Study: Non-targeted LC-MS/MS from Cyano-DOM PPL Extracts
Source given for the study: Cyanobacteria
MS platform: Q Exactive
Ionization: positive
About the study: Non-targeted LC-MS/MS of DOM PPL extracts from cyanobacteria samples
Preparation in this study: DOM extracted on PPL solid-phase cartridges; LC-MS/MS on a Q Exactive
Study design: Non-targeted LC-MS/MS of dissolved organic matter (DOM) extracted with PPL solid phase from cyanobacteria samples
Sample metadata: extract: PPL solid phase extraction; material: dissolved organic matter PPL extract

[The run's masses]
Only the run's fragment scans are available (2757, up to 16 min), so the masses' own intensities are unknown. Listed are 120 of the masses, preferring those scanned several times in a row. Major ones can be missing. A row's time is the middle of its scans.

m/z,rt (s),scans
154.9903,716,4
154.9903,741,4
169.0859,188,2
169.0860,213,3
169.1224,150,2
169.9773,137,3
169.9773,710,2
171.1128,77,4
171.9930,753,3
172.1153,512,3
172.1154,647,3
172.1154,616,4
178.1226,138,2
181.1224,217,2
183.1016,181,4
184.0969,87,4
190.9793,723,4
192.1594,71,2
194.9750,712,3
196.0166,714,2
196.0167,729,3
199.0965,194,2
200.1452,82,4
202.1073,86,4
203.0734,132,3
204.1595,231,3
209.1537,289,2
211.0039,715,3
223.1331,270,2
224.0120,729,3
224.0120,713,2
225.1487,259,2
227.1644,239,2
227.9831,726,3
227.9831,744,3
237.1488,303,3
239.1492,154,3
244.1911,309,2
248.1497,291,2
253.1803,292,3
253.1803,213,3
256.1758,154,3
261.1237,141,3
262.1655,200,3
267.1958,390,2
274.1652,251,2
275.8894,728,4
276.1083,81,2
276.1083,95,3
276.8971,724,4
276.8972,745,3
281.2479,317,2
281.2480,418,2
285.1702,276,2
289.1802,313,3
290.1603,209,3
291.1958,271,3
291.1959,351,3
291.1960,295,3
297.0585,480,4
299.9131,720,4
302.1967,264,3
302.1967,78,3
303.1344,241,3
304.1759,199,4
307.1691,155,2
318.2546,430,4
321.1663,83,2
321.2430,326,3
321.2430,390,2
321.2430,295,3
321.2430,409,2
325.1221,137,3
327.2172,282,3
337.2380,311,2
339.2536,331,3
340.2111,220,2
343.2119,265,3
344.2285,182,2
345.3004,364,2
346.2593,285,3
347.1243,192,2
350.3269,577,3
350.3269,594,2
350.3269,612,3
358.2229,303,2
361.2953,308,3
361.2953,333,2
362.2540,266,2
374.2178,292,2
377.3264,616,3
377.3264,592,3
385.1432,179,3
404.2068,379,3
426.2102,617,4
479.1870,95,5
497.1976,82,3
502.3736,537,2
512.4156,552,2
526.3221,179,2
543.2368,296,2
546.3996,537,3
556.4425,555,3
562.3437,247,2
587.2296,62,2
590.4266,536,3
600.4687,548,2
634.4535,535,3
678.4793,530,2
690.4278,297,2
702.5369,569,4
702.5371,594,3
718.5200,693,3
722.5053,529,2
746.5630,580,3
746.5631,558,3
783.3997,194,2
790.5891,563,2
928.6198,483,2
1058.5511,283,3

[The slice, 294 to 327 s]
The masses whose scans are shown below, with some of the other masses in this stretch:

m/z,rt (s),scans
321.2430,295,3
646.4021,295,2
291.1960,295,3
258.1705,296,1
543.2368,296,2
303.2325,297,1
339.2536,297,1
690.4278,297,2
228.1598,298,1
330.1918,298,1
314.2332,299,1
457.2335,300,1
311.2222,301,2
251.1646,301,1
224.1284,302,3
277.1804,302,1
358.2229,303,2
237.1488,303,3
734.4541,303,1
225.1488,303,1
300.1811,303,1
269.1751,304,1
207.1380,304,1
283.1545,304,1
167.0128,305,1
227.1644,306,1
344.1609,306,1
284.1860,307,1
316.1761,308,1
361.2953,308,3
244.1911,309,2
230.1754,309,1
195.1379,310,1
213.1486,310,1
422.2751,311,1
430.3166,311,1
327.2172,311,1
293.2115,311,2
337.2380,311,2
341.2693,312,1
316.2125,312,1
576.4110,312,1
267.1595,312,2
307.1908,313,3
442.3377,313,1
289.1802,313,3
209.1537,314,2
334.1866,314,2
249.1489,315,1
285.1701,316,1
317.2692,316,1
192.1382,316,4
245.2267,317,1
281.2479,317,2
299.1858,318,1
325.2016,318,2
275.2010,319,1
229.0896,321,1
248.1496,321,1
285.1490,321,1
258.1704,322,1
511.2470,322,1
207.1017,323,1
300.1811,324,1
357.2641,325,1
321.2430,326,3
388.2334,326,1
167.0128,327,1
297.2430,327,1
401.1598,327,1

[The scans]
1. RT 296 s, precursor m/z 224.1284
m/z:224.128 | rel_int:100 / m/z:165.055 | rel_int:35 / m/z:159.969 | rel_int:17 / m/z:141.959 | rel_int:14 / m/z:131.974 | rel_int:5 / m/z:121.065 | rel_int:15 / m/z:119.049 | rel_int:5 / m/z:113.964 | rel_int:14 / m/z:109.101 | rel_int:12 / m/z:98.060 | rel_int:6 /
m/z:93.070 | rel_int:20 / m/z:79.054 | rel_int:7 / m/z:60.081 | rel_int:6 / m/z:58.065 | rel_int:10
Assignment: Composition C12H18NO3+; not identified further. Confidence 1.00.
Fragment ions: m/z 58.065 C3H8N+ (loss of C9H10O3); m/z 60.081 C3H10N+ (loss of C9H8O3); m/z 79.054 C6H7+ (loss of C6H11NO3); m/z 93.070 C7H9+ (loss of C5H9NO3); m/z 98.060 C5H8NO+ (loss of C7H10O2); m/z 109.101 C8H13+ (loss of C4H5NO3); m/z 119.049 C8H7O+ (loss of C4H11NO2); m/z 121.065 C8H9O+ (loss of C4H9NO2); m/z 165.055 C9H9O3+ (loss of C3H9N); m/z 224.128 precursor

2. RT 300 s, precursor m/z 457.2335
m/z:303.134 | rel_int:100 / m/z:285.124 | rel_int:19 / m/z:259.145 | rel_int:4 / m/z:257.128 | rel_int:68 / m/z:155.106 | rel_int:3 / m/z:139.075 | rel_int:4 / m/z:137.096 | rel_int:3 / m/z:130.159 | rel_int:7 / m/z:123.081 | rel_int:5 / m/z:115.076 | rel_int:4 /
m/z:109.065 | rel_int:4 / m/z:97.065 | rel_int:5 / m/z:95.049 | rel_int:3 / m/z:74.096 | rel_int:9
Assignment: Ion C25H33N2O6+, likely [M+H]+ of C25H32N2O6; structure open. Confidence 0.83.
Fragment ions: m/z 74.096 C4H12N+; m/z 97.065 C6H9O+; m/z 109.065 C7H9O+; m/z 123.081 C8H11O+; m/z 130.159 C8H20N+; m/z 139.075 C8H11O2+; m/z 257.128 C15H17N2O2+; m/z 259.145 C15H19N2O2+ (loss of C10H14O4); m/z 285.124 C16H17N2O3+ (loss of C9H16O3); m/z 303.134 C16H19N2O4+ (loss of C9H14O2)

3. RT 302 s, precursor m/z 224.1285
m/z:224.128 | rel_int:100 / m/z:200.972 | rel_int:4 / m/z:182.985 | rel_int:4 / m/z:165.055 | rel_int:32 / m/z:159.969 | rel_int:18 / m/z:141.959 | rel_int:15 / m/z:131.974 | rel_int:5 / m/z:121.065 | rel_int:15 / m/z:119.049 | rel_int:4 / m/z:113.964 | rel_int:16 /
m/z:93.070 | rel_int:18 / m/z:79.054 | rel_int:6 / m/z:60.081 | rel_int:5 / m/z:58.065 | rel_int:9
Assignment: Composition C12H18NO3+; not identified further. Confidence 1.00.
Fragment ions: m/z 58.065 C3H8N+ (loss of C9H10O3); m/z 60.081 C3H10N+ (loss of C9H8O3); m/z 79.054 C6H7+ (loss of C6H11NO3); m/z 93.070 C7H9+ (loss of C5H9NO3); m/z 119.049 C8H7O+ (loss of C4H11NO2); m/z 121.065 C8H9O+ (loss of C4H9NO2); m/z 165.055 C9H9O3+ (loss of C3H9N); m/z 224.128 precursor

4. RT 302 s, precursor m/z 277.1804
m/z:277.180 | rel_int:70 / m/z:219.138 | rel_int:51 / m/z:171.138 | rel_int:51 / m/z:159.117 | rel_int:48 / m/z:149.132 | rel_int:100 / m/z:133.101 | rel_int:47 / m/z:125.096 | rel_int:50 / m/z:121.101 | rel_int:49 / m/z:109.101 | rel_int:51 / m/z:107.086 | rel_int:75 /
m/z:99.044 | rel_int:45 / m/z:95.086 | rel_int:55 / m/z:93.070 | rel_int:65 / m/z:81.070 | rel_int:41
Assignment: Composition C17H25O3+; not identified further. Confidence 0.99.
Fragment ions: m/z 81.070 C6H9+ (loss of C11H16O3); m/z 93.070 C7H9+ (loss of C10H16O3); m/z 95.086 C7H11+ (loss of C10H14O3); m/z 99.044 C5H7O2+ (loss of C12H18O); m/z 107.086 C8H11+ (loss of C9H14O3); m/z 109.101 C8H13+ (loss of C9H12O3); m/z 121.101 C9H13+ (loss of C8H12O3); m/z 125.096 C8H13O+ (loss of C9H12O2); m/z 133.101 C10H13+ (loss of C7H12O3); m/z 149.132 C11H17+ (loss of C6H8O3); m/z 159.117 C12H15+ (loss of C5H10O3); m/z 171.138 C10H19O2+ (loss of C7H6O); m/z 219.138 C14H19O2+ (loss of C3H6O); m/z 277.180 precursor

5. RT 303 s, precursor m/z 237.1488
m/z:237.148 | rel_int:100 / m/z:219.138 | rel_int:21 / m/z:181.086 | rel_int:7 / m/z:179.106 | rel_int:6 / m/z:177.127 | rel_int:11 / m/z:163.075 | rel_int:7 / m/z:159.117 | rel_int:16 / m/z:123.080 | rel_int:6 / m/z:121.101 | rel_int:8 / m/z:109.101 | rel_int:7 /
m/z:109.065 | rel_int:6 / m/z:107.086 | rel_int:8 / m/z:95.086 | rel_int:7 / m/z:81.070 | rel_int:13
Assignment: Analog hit: Dihydroartemisinin | CC1CCC2C(C)C(O)OC3OC4(C)CCC1C32OO4 | [M+H-2H2O]+ | delta -12.0000 | -C. That gives C14H21O3+. Treat the relationship as a lead only.
Fragment ions: m/z 81.070 C6H9+ (loss of C8H12O3); m/z 95.086 C7H11+ (loss of C7H10O3); m/z 107.086 C8H11+ (loss of C6H10O3); m/z 109.065 C7H9O+ (loss of C7H12O2); m/z 109.101 C8H13+ (loss of C6H8O3); m/z 121.101 C9H13+ (loss of C5H8O3); m/z 123.080 C8H11O+ (loss of C6H10O2); m/z 159.117 C12H15+ (loss of C2H6O3); m/z 177.127 C12H17O+ (loss of C2H4O2); m/z 179.106 C11H15O2+ (loss of C3H6O); m/z 219.138 C14H19O2+ (loss of H2O); m/z 237.148 precursor

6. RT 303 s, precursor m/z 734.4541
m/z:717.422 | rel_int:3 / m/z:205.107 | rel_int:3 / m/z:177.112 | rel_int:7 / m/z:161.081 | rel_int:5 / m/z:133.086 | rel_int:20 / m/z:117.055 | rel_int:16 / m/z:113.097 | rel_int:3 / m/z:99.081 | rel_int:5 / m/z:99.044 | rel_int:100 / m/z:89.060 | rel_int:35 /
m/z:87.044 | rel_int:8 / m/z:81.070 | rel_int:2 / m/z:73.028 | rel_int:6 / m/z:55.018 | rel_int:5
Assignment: Ion C33H68NO16+, likely [M+NH4]+ of C33H64O16; structure open. Confidence 0.94.
Fragment ions: m/z 55.018 C3H3O+; m/z 73.028 C3H5O2+; m/z 87.044 C4H7O2+; m/z 89.060 C4H9O2+; m/z 99.044 C5H7O2+; m/z 99.081 C6H11O+; m/z 117.055 C5H9O3+; m/z 133.086 C6H13O3+; m/z 161.081 C7H13O4+; m/z 177.112 C8H17O4+

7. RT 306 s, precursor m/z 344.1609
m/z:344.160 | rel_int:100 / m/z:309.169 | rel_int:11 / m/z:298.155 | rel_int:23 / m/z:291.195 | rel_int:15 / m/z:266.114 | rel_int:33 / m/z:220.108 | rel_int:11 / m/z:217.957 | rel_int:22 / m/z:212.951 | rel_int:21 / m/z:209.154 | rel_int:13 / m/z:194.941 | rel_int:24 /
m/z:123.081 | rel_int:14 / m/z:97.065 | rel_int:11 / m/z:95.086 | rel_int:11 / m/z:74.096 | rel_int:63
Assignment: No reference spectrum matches. No formula scored well. Losses from the precursor: CH2O2 to 298.155, C6H6 to 266.114. Small ions: 123.081 C8H11O+, 97.065 C6H9O+, 95.086 C7H11+, 74.096 C4H12N+.

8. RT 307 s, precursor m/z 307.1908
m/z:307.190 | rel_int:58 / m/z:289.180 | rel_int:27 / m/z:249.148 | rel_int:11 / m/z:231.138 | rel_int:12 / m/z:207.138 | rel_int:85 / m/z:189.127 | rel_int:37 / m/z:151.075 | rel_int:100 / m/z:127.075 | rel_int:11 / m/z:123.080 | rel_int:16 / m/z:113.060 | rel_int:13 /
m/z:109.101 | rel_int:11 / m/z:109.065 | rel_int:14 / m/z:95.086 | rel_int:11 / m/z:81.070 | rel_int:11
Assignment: Composition C18H27O4+; not identified further. Confidence 0.96.
Fragment ions: m/z 81.070 C6H9+; m/z 95.086 C7H11+; m/z 109.065 C7H9O+ (loss of C11H18O3); m/z 109.101 C8H13+ (loss of C10H14O4); m/z 113.060 C6H9O2+ (loss of C12H18O2); m/z 123.080 C8H11O+ (loss of C10H16O3); m/z 127.075 C7H11O2+ (loss of C11H16O2); m/z 151.075 C9H11O2+ (loss of C9H16O2); m/z 189.127 C13H17O+ (loss of C5H10O3); m/z 207.138 C13H19O2+ (loss of C5H8O2); m/z 231.138 C15H19O2+ (loss of C3H8O2); m/z 249.148 C15H21O3+ (loss of C3H6O); m/z 289.180 C18H25O3+ (loss of H2O); m/z 307.190 precursor

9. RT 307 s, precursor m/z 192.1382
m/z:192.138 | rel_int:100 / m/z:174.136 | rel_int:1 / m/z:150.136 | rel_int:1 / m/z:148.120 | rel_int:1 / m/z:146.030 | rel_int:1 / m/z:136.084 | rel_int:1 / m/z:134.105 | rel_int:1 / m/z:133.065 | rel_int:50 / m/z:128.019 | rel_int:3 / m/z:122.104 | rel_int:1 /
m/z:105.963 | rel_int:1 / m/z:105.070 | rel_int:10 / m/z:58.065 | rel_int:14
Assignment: Composition C12H18NO+; not identified further. Confidence 0.91.
Fragment ions: m/z 58.065 C3H8N+ (loss of C9H10O); m/z 105.070 C8H9+ (loss of C4H9NO); m/z 133.065 C9H9O+ (loss of C3H9N); m/z 192.138 precursor

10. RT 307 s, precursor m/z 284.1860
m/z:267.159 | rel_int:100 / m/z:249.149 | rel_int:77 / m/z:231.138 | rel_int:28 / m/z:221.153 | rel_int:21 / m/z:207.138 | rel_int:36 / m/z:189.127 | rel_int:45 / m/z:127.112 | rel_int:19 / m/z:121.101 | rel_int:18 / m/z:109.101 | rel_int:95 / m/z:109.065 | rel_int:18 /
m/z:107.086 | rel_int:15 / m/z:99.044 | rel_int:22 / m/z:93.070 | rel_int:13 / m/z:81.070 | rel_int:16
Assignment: Composition C15H26NO4+; not identified further. Confidence 1.00.
Fragment ions: m/z 81.070 C6H9+; m/z 93.070 C7H9+ (loss of C8H17NO4); m/z 99.044 C5H7O2+ (loss of C10H19NO2); m/z 107.086 C8H11+ (loss of C7H15NO4); m/z 109.065 C7H9O+ (loss of C8H17NO3); m/z 109.101 C8H13+ (loss of C7H13NO4); m/z 121.101 C9H13+ (loss of C6H13NO4); m/z 127.112 C8H15O+ (loss of C7H11NO3); m/z 189.127 C13H17O+; m/z 207.138 C13H19O2+ (loss of C2H7NO2); m/z 221.153 C14H21O2+ (loss of CH5NO2); m/z 231.138 C15H19O2+ (loss of 2 H2O + NH3); m/z 249.149 C15H21O3+ (loss of H2O + NH3); m/z 267.159 C15H23O4+ (loss of NH3)

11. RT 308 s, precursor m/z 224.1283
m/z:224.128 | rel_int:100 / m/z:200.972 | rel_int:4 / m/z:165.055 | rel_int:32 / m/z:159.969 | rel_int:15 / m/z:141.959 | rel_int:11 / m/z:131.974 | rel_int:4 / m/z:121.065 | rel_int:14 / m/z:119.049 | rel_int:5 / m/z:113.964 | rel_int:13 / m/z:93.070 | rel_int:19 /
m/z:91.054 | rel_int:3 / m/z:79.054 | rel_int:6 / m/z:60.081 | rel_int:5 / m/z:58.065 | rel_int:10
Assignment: Composition C12H18NO3+; not identified further. Confidence 1.00.
Fragment ions: m/z 58.065 C3H8N+ (loss of C9H10O3); m/z 60.081 C3H10N+ (loss of C9H8O3); m/z 79.054 C6H7+ (loss of C6H11NO3); m/z 91.054 C7H7+ (loss of C5H11NO3); m/z 93.070 C7H9+ (loss of C5H9NO3); m/z 119.049 C8H7O+ (loss of C4H11NO2); m/z 121.065 C8H9O+ (loss of C4H9NO2); m/z 165.055 C9H9O3+ (loss of C3H9N); m/z 224.128 precursor

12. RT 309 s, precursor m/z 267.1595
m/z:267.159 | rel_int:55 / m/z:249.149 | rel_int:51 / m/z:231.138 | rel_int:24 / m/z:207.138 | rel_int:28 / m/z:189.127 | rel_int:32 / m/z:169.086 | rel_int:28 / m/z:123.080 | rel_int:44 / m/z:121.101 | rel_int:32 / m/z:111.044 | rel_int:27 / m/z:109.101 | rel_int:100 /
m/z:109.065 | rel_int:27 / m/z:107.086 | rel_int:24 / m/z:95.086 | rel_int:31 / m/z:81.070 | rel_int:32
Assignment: Composition C15H23O4+; not identified further. Confidence 1.00.
Fragment ions: m/z 81.070 C6H9+ (loss of C9H14O4); m/z 95.086 C7H11+ (loss of C8H12O4); m/z 107.086 C8H11+ (loss of C7H12O4); m/z 109.065 C7H9O+ (loss of C8H14O3); m/z 109.101 C8H13+ (loss of C7H10O4); m/z 111.044 C6H7O2+ (loss of C9H16O2); m/z 121.101 C9H13+ (loss of C6H10O4); m/z 123.080 C8H11O+ (loss of C7H12O3); m/z 169.086 C9H13O3+ (loss of C6H10O); m/z 189.127 C13H17O+ (loss of C2H6O3); m/z 207.138 C13H19O2+ (loss of C2H4O2); m/z 231.138 C15H19O2+ (loss of 2 H2O); m/z 249.149 C15H21O3+ (loss of H2O); m/z 267.159 precursor

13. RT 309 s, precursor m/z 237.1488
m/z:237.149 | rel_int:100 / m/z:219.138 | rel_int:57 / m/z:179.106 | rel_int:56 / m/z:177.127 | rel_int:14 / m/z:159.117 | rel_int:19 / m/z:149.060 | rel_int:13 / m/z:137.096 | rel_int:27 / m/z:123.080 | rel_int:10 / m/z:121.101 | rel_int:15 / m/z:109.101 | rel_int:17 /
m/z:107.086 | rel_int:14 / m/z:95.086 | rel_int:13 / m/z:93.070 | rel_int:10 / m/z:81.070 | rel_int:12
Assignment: Ion C14H21O3+, likely [M+H]+ of C14H20O3; structure open. Confidence 0.84.
Fragment ions: m/z 81.070 C6H9+ (loss of C8H12O3); m/z 93.070 C7H9+ (loss of C7H12O3); m/z 95.086 C7H11+ (loss of C7H10O3); m/z 107.086 C8H11+ (loss of C6H10O3); m/z 109.101 C8H13+ (loss of C6H8O3); m/z 121.101 C9H13+ (loss of C5H8O3); m/z 123.080 C8H11O+ (loss of C6H10O2); m/z 137.096 C9H13O+ (loss of C5H8O2); m/z 149.060 C9H9O2+ (loss of C5H12O); m/z 159.117 C12H15+ (loss of C2H6O3); m/z 177.127 C12H17O+ (loss of C2H4O2); m/z 179.106 C11H15O2+ (loss of C3H6O); m/z 219.138 C14H19O2+ (loss of H2O); m/z 237.149 precursor
Chance of each structure for C14H20O3 [M+H]+: CC(=O)C=C(C)C12OOC(C=C1C)CC2(C)C 39%; CC(=O)C=C(C)C12OC1(C)C1OC1CC2(C)C 7%; CC(=O)C=CC12OC1(C)C1(CCC2(C)C)CO1 5%; other 49%

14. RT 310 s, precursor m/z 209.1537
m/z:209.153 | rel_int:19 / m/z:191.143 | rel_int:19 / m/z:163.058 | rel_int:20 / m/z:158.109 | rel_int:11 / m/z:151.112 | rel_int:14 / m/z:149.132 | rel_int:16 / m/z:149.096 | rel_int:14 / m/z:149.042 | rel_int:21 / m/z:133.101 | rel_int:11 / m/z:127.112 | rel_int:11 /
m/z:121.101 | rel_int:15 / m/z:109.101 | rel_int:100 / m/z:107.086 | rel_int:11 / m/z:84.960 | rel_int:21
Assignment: Composition C13H21O2+; not identified further. Confidence 1.00.
Fragment ions: m/z 107.086 C8H11+ (loss of C5H10O2); m/z 109.101 C8H13+ (loss of C5H8O2); m/z 121.101 C9H13+ (loss of C4H8O2); m/z 127.112 C8H15O+ (loss of C5H6O); m/z 133.101 C10H13+ (loss of C3H8O2); m/z 149.096 C10H13O+ (loss of C3H8O); m/z 149.132 C11H17+ (loss of C2H4O2); m/z 151.112 C10H15O+ (loss of C3H6O); m/z 158.109 C12H14+•; m/z 191.143 C13H19O+ (loss of H2O); m/z 209.153 precursor

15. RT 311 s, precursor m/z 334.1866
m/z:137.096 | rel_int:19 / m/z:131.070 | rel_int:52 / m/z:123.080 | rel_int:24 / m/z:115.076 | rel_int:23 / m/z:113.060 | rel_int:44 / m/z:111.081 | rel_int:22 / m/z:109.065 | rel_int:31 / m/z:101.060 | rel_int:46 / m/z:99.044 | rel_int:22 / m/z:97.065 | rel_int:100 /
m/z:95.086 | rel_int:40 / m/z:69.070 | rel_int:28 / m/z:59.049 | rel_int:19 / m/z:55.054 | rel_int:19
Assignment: Ion C15H28NO7+, likely [M+NH4]+ of C15H24O7; structure open. Confidence 0.91.
Fragment ions: m/z 55.054 C4H7+; m/z 59.049 C3H7O+; m/z 69.070 C5H9+; m/z 95.086 C7H11+; m/z 97.065 C6H9O+; m/z 99.044 C5H7O2+; m/z 101.060 C5H9O2+; m/z 109.065 C7H9O+; m/z 111.081 C7H11O+; m/z 113.060 C6H9O2+; m/z 115.076 C6H11O2+; m/z 123.080 C8H11O+; m/z 131.070 C6H11O3+; m/z 137.096 C9H13O+ (loss of C6H15NO6)
Chance of each structure for C15H24O7 [M+NH4]+: CC1(C)OCC(C2OC(C)(C)OC2C2OC(C)(C)OC2=O)O1 11%; other 89%

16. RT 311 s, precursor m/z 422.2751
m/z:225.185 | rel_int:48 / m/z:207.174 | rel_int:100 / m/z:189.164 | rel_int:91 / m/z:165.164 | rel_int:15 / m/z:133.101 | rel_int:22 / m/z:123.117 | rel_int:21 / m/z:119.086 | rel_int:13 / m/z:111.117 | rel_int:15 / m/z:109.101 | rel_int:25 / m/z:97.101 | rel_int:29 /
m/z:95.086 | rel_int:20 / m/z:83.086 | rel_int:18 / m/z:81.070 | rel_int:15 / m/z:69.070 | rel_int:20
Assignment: Composition C20H40NO8+; not identified further. Confidence 0.98.
Fragment ions: m/z 69.070 C5H9+; m/z 81.070 C6H9+; m/z 83.086 C6H11+; m/z 95.086 C7H11+; m/z 97.101 C7H13+; m/z 109.101 C8H13+; m/z 111.117 C8H15+; m/z 119.086 C9H11+; m/z 123.117 C9H15+; m/z 133.101 C10H13+; m/z 165.164 C12H21+; m/z 189.164 C14H21+; m/z 207.174 C14H23O+; m/z 225.185 C14H25O2+ (loss of C6H15NO6)

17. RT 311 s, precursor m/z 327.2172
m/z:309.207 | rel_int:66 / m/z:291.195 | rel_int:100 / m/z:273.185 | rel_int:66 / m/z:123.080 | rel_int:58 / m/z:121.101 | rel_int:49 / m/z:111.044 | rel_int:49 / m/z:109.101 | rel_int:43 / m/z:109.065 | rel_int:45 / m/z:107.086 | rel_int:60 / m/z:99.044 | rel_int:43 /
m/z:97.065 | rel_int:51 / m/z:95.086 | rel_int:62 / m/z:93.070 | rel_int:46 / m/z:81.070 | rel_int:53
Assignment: Composition C18H31O5+; not identified further. Confidence 1.00.
Fragment ions: m/z 81.070 C6H9+; m/z 93.070 C7H9+; m/z 95.086 C7H11+; m/z 97.065 C6H9O+; m/z 99.044 C5H7O2+; m/z 107.086 C8H11+; m/z 109.065 C7H9O+; m/z 109.101 C8H13+; m/z 111.044 C6H7O2+; m/z 121.101 C9H13+; m/z 123.080 C8H11O+; m/z 273.185 C18H25O2+ (loss of 3 H2O); m/z 291.195 C18H27O3+ (loss of 2 H2O); m/z 309.207 C18H29O4+ (loss of H2O)

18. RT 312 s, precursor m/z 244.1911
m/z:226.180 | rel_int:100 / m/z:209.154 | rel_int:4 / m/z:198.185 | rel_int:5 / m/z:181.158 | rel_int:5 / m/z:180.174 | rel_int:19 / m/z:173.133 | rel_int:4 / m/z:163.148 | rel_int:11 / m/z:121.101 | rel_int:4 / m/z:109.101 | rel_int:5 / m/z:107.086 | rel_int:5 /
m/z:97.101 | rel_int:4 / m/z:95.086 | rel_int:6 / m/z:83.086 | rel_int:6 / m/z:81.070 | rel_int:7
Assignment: Ion C13H26NO3+, likely [M+H]+ of C13H25NO3; structure open. Confidence 0.98.
Fragment ions: m/z 81.070 C6H9+ (loss of C7H17NO3); m/z 83.086 C6H11+ (loss of C7H15NO3); m/z 95.086 C7H11+ (loss of C6H15NO3); m/z 97.101 C7H13+ (loss of C6H13NO3); m/z 107.086 C8H11+; m/z 109.101 C8H13+ (loss of C5H13NO3); m/z 121.101 C9H13+; m/z 163.148 C12H19+; m/z 180.174 C12H22N+ (loss of CH2O2 + H2O); m/z 181.158 C12H21O+ (loss of CH5NO2); m/z 198.185 C12H24NO+ (loss of CH2O2); m/z 226.180 C13H24NO2+ (loss of H2O)
Chance of each structure for C13H25NO3 [M+H]+: 13-amino-13-oxotridecanoic acid, NC(=O)CCCCCCCCCCCC(=O)O (in silico) 21%; other 79%

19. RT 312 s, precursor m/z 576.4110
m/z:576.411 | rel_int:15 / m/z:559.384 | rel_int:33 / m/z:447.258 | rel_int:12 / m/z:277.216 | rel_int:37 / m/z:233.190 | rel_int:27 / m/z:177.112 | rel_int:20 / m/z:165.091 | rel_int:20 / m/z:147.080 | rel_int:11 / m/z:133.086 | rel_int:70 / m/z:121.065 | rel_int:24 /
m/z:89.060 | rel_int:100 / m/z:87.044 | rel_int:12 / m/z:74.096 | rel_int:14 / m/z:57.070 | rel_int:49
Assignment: Composition C30H58NO9+; not identified further. Confidence 1.00.
Fragment ions: m/z 57.070 C4H9+; m/z 87.044 C4H7O2+; m/z 89.060 C4H9O2+; m/z 121.065 C8H9O+; m/z 133.086 C6H13O3+; m/z 147.080 C10H11O+; m/z 165.091 C10H13O2+; m/z 177.112 C8H17O4+; m/z 233.190 C16H25O+; m/z 277.216 C18H29O2+; m/z 447.258 C22H39O9+ (loss of C8H19N); m/z 559.384 C30H55O9+ (loss of NH3); m/z 576.411 precursor

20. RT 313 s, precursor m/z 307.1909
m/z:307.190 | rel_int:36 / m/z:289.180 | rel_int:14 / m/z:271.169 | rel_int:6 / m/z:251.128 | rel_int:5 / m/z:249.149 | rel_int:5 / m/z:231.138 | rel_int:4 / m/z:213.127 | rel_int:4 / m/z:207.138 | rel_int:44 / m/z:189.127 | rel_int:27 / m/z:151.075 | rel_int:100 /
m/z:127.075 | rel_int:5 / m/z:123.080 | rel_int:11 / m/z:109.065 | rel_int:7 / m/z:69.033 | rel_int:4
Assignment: Composition C18H27O4+; not identified further. Confidence 1.00.
Fragment ions: m/z 69.033 C4H5O+; m/z 109.065 C7H9O+ (loss of C11H18O3); m/z 123.080 C8H11O+ (loss of C10H16O3); m/z 127.075 C7H11O2+ (loss of C11H16O2); m/z 151.075 C9H11O2+ (loss of C9H16O2); m/z 189.127 C13H17O+ (loss of C5H10O3); m/z 207.138 C13H19O2+ (loss of C5H8O2); m/z 213.127 C15H17O+; m/z 231.138 C15H19O2+ (loss of C3H8O2); m/z 249.149 C15H21O3+ (loss of C3H6O); m/z 251.128 C14H19O4+ (loss of C4H8); m/z 271.169 C18H23O2+ (loss of 2 H2O); m/z 289.180 C18H25O3+ (loss of H2O); m/z 307.190 precursor

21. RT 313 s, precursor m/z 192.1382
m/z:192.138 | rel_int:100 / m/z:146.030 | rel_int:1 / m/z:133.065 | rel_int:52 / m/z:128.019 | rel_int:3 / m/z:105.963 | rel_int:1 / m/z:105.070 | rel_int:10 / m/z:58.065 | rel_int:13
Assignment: Composition C12H18NO+; not identified further. Confidence 0.91.
Fragment ions: m/z 58.065 C3H8N+ (loss of C9H10O); m/z 105.070 C8H9+ (loss of C4H9NO); m/z 133.065 C9H9O+ (loss of C3H9N); m/z 192.138 precursor

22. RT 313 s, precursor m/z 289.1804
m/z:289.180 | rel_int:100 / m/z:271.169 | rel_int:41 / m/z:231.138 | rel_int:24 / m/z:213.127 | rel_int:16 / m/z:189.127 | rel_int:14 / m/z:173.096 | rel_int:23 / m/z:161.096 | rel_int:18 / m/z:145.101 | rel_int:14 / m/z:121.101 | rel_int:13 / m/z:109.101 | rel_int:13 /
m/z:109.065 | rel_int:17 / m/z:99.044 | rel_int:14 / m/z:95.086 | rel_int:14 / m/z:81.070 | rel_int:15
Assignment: Composition C18H25O3+; not identified further. Confidence 0.99.
Fragment ions: m/z 81.070 C6H9+; m/z 95.086 C7H11+ (loss of C11H14O3); m/z 99.044 C5H7O2+ (loss of C13H18O); m/z 109.065 C7H9O+ (loss of C11H16O2); m/z 109.101 C8H13+ (loss of C10H12O3); m/z 121.101 C9H13+ (loss of C9H12O3); m/z 145.101 C11H13+ (loss of C7H12O3); m/z 161.096 C11H13O+ (loss of C7H12O2); m/z 173.096 C12H13O+ (loss of C6H12O2); m/z 189.127 C13H17O+ (loss of C5H8O2); m/z 213.127 C15H17O+ (loss of C3H8O2); m/z 231.138 C15H19O2+ (loss of C3H6O); m/z 271.169 C18H23O2+ (loss of H2O); m/z 289.180 precursor

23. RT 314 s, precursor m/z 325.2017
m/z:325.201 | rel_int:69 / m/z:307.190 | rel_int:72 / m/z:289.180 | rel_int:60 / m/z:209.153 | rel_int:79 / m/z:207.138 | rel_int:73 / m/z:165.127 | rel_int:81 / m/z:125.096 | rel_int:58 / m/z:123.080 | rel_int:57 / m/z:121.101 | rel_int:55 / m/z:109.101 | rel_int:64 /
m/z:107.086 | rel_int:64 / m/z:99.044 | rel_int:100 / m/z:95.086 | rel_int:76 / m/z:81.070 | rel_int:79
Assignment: Composition C18H29O5+; not identified further. Confidence 1.00.
Fragment ions: m/z 81.070 C6H9+; m/z 95.086 C7H11+; m/z 99.044 C5H7O2+; m/z 107.086 C8H11+; m/z 109.101 C8H13+; m/z 121.101 C9H13+; m/z 123.080 C8H11O+; m/z 125.096 C8H13O+; m/z 165.127 C11H17O+ (loss of C7H12O4); m/z 207.138 C13H19O2+ (loss of C5H10O3); m/z 209.153 C13H21O2+ (loss of C5H8O3); m/z 289.180 C18H25O3+ (loss of 2 H2O); m/z 307.190 C18H27O4+ (loss of H2O); m/z 325.201 precursor

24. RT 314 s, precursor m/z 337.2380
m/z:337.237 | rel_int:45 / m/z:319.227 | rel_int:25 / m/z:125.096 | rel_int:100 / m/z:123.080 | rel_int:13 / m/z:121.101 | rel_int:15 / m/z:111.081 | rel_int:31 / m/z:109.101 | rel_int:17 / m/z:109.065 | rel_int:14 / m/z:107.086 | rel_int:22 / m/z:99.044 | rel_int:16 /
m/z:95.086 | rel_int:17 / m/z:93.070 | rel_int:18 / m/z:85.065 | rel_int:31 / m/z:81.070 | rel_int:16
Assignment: Composition C20H33O4+; not identified further. Confidence 1.00.
Fragment ions: m/z 81.070 C6H9+; m/z 85.065 C5H9O+; m/z 93.070 C7H9+; m/z 95.086 C7H11+; m/z 99.044 C5H7O2+; m/z 107.086 C8H11+; m/z 109.065 C7H9O+; m/z 109.101 C8H13+; m/z 111.081 C7H11O+; m/z 121.101 C9H13+; m/z 123.080 C8H11O+; m/z 125.096 C8H13O+; m/z 319.227 C20H31O3+ (loss of H2O); m/z 337.237 precursor

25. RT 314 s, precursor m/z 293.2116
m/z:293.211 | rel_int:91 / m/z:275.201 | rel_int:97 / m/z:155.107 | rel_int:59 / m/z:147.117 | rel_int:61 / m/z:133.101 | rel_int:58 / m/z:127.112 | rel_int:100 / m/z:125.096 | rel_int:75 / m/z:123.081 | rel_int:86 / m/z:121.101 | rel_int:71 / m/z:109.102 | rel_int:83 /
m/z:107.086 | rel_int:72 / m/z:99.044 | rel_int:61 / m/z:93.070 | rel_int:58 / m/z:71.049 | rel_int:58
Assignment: Composition C18H29O3+; not identified further. Confidence 1.00.
Fragment ions: m/z 71.049 C4H7O+; m/z 93.070 C7H9+; m/z 99.044 C5H7O2+ (loss of C13H22O); m/z 107.086 C8H11+ (loss of C10H18O3); m/z 109.102 C8H13+ (loss of C10H16O3); m/z 121.101 C9H13+ (loss of C9H16O3); m/z 123.081 C8H11O+ (loss of C10H18O2); m/z 125.096 C8H13O+ (loss of C10H16O2); m/z 127.112 C8H15O+ (loss of C10H14O2); m/z 133.101 C10H13+ (loss of C8H16O3); m/z 147.117 C11H15+ (loss of C7H14O3); m/z 155.107 C9H15O2+ (loss of C9H14O); m/z 275.201 C18H27O2+ (loss of H2O); m/z 293.211 precursor

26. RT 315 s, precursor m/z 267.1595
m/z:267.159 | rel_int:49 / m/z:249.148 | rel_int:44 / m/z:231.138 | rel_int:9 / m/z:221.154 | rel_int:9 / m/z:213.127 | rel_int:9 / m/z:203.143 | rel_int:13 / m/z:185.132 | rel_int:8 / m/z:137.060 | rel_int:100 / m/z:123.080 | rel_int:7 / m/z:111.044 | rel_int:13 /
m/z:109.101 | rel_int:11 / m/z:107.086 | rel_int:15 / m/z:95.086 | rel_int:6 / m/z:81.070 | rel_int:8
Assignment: Composition C15H23O4+; not identified further. Confidence 1.00.
Fragment ions: m/z 81.070 C6H9+ (loss of C9H14O4); m/z 95.086 C7H11+ (loss of C8H12O4); m/z 107.086 C8H11+ (loss of C7H12O4); m/z 109.101 C8H13+ (loss of C7H10O4); m/z 111.044 C6H7O2+ (loss of C9H16O2); m/z 123.080 C8H11O+ (loss of C7H12O3); m/z 137.060 C8H9O2+ (loss of C7H14O2); m/z 185.132 C14H17+; m/z 203.143 C14H19O+ (loss of CH2O2 + H2O); m/z 213.127 C15H17O+ (loss of 3 H2O); m/z 221.154 C14H21O2+ (loss of CH2O2); m/z 231.138 C15H19O2+ (loss of 2 H2O); m/z 249.148 C15H21O3+ (loss of H2O); m/z 267.159 precursor

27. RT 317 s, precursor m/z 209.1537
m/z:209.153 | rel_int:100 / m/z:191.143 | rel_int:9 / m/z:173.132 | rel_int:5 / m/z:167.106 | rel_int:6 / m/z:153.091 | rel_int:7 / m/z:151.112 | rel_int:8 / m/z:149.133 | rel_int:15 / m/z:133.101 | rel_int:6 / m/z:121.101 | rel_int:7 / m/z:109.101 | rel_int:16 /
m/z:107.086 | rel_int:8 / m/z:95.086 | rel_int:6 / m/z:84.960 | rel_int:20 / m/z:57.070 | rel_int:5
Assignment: Composition C13H21O2+; not identified further. Confidence 1.00.
Fragment ions: m/z 57.070 C4H9+ (loss of C9H12O2); m/z 95.086 C7H11+ (loss of C6H10O2); m/z 107.086 C8H11+ (loss of C5H10O2); m/z 109.101 C8H13+ (loss of C5H8O2); m/z 121.101 C9H13+ (loss of C4H8O2); m/z 133.101 C10H13+ (loss of C3H8O2); m/z 149.133 C11H17+ (loss of C2H4O2); m/z 151.112 C10H15O+ (loss of C3H6O); m/z 153.091 C9H13O2+ (loss of C4H8); m/z 167.106 C10H15O2+ (loss of C3H6); m/z 173.132 C13H17+ (loss of 2 H2O); m/z 191.143 C13H19O+ (loss of H2O); m/z 209.153 precursor

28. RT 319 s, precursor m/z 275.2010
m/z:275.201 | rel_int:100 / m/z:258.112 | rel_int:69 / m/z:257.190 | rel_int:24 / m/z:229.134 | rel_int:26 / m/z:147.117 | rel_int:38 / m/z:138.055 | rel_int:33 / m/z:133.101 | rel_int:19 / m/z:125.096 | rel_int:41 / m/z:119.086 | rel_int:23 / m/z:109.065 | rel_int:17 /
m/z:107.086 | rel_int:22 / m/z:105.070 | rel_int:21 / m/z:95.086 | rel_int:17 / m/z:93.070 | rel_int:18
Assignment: Composition C18H27O2+; not identified further. Confidence 1.00.
Fragment ions: m/z 93.070 C7H9+ (loss of C11H18O2); m/z 95.086 C7H11+ (loss of C11H16O2); m/z 105.070 C8H9+ (loss of C10H18O2); m/z 107.086 C8H11+ (loss of C10H16O2); m/z 109.065 C7H9O+ (loss of C11H18O); m/z 119.086 C9H11+ (loss of C9H16O2); m/z 125.096 C8H13O+ (loss of C10H14O); m/z 133.101 C10H13+ (loss of C8H14O2); m/z 147.117 C11H15+ (loss of C7H12O2); m/z 257.190 C18H25O+ (loss of H2O); m/z 275.201 precursor

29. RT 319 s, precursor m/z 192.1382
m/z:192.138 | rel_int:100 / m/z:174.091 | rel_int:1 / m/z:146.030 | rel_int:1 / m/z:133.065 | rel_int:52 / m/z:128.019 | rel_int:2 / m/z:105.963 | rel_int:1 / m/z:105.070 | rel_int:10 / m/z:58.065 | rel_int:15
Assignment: Composition C12H18NO+; not identified further. Confidence 0.91.
Fragment ions: m/z 58.065 C3H8N+ (loss of C9H10O); m/z 105.070 C8H9+ (loss of C4H9NO); m/z 133.065 C9H9O+ (loss of C3H9N); m/z 192.138 precursor

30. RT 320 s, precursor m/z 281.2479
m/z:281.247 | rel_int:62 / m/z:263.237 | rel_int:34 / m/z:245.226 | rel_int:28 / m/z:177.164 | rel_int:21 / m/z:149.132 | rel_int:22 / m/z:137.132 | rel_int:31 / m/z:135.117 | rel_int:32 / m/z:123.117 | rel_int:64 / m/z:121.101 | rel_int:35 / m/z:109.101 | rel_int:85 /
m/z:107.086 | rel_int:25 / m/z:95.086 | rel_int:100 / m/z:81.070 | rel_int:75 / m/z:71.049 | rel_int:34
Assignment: Composition C18H33O2+; not identified further. Confidence 1.00.
Fragment ions: m/z 71.049 C4H7O+; m/z 81.070 C6H9+; m/z 95.086 C7H11+ (loss of C11H22O2); m/z 107.086 C8H11+ (loss of C10H22O2); m/z 109.101 C8H13+ (loss of C10H20O2); m/z 121.101 C9H13+ (loss of C9H20O2); m/z 123.117 C9H15+ (loss of C9H18O2); m/z 135.117 C10H15+ (loss of C8H18O2); m/z 137.132 C10H17+ (loss of C8H16O2); m/z 149.132 C11H17+ (loss of C7H16O2); m/z 177.164 C13H21+ (loss of C5H12O2); m/z 245.226 C18H29+ (loss of 2 H2O); m/z 263.237 C18H31O+ (loss of H2O); m/z 281.247 precursor

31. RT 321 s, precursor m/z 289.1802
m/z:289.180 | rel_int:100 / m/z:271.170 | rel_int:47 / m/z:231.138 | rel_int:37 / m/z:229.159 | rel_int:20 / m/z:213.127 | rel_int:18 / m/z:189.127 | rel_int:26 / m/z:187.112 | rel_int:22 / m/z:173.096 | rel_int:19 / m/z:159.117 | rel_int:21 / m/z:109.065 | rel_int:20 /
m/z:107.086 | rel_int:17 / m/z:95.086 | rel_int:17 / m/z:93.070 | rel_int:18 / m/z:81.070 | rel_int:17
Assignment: Composition C18H25O3+; not identified further. Confidence 0.99.
Fragment ions: m/z 81.070 C6H9+; m/z 93.070 C7H9+ (loss of C11H16O3); m/z 95.086 C7H11+ (loss of C11H14O3); m/z 107.086 C8H11+ (loss of C10H14O3); m/z 109.065 C7H9O+ (loss of C11H16O2); m/z 159.117 C12H15+ (loss of C6H10O3); m/z 173.096 C12H13O+ (loss of C6H12O2); m/z 187.112 C13H15O+ (loss of C5H10O2); m/z 189.127 C13H17O+ (loss of C5H8O2); m/z 213.127 C15H17O+ (loss of C3H8O2); m/z 229.159 C16H21O+ (loss of C2H4O2); m/z 231.138 C15H19O2+ (loss of C3H6O); m/z 271.170 C18H23O2+ (loss of H2O); m/z 289.180 precursor

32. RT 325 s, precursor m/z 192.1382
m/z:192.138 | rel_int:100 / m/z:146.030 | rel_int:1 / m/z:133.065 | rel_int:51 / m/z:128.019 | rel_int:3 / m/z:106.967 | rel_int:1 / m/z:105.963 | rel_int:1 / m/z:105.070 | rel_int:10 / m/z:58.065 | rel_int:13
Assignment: Composition C12H18NO+; not identified further. Confidence 0.91.
Fragment ions: m/z 58.065 C3H8N+ (loss of C9H10O); m/z 105.070 C8H9+ (loss of C4H9NO); m/z 133.065 C9H9O+ (loss of C3H9N); m/z 192.138 precursor

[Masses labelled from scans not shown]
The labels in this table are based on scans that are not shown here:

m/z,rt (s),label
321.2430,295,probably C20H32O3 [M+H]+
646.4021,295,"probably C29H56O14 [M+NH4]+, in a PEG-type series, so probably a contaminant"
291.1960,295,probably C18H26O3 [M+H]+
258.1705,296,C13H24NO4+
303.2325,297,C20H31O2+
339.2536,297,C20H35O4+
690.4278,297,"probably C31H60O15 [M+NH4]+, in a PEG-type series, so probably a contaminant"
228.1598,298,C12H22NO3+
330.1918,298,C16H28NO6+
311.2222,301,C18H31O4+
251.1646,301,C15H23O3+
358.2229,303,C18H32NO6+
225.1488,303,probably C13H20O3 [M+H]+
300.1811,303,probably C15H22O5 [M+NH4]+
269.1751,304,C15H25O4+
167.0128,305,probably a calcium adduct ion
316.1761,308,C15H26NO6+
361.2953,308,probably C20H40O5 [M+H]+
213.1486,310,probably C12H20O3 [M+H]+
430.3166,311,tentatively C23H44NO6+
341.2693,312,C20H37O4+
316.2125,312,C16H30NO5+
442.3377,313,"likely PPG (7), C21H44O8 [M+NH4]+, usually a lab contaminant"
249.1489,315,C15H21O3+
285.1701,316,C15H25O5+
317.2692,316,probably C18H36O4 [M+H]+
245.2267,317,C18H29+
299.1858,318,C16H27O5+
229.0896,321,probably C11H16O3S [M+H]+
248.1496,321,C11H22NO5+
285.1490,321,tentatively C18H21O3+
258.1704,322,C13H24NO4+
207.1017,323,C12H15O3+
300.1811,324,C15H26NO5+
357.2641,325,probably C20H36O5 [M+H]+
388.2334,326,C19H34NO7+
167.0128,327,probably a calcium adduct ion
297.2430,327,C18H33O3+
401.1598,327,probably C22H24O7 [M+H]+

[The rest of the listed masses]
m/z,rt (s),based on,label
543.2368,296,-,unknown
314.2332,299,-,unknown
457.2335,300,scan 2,probably C25H32N2O6 [M+H]+
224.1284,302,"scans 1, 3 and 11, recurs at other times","C12H18NO3+ (perhaps background, or a peak's tail)"
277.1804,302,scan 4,C17H25O3+
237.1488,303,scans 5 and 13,probably C14H20O3 [M+H]+
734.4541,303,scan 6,"probably C33H64O16 [M+NH4]+, in a PEG-type series, so probably a contaminant"
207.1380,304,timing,probably [M+H-H2O]+ of the molecule that gives 225.1488 (C13H20O3)
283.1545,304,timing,probably [M+H]+ of the molecule that gives 300.1811 (C15H22O5)
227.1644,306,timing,probably [M+H-NH3]+ of the molecule that gives 244.1911 (C13H25NO3)
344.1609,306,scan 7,unknown
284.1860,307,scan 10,C15H26NO4+
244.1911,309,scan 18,probably C13H25NO3 [M+H]+
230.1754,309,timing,probably [M+NH4]+ of the molecule that gives 213.1486 (C12H20O3)
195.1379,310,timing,probably [M+H-H2O]+ of the molecule that gives 213.1486 (C12H20O3)
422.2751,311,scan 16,C20H40NO8+
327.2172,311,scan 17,C18H31O5+
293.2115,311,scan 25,C18H29O3+
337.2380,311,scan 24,C20H33O4+
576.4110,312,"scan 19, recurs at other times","C30H58NO9+ (perhaps background, or a peak's tail)"
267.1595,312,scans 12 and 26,C15H23O4+
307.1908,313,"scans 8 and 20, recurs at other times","C18H27O4+ (perhaps background, or a peak's tail)"
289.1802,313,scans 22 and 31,C18H25O3+
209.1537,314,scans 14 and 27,C13H21O2+
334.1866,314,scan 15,probably C15H24O7 [M+NH4]+
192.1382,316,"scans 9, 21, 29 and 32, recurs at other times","C12H18NO+ (perhaps background, or a peak's tail)"
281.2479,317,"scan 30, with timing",probably [M+H-2H2O]+ of the molecule that gives 317.2692 (C18H36O4)
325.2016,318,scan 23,C18H29O5+
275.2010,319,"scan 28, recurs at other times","C18H27O2+ (perhaps background, or a peak's tail)"
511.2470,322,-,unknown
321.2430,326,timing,probably [M+H-2H2O]+ of the molecule that gives 357.2641 (C20H36O5)

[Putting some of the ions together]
- At 303 s, 2 masses probably come from one molecule, C13H20O3: 225.1488 [M+H]+ and 207.1380 [M+H-H2O]+.
- At 303 s, 2 masses probably come from one molecule, C15H22O5: 300.1811 [M+NH4]+ and 283.1545 [M+H]+.
- At 309 s, 2 masses probably come from one molecule, C13H25NO3: 244.1911 [M+H]+ and 227.1644 [M+H-NH3]+.
- At 310 s, 3 masses probably come from one molecule, C12H20O3: 213.1486 [M+H]+, 230.1754 [M+NH4]+ and 195.1379 [M+H-H2O]+.
- At 316 s, 2 masses probably come from one molecule, C18H36O4: 317.2692 [M+H]+ and 281.2479 [M+H-2H2O]+.
- At 325 s, 2 masses probably come from one molecule, C20H36O5: 357.2641 [M+H]+ and 321.2430 [M+H-2H2O]+.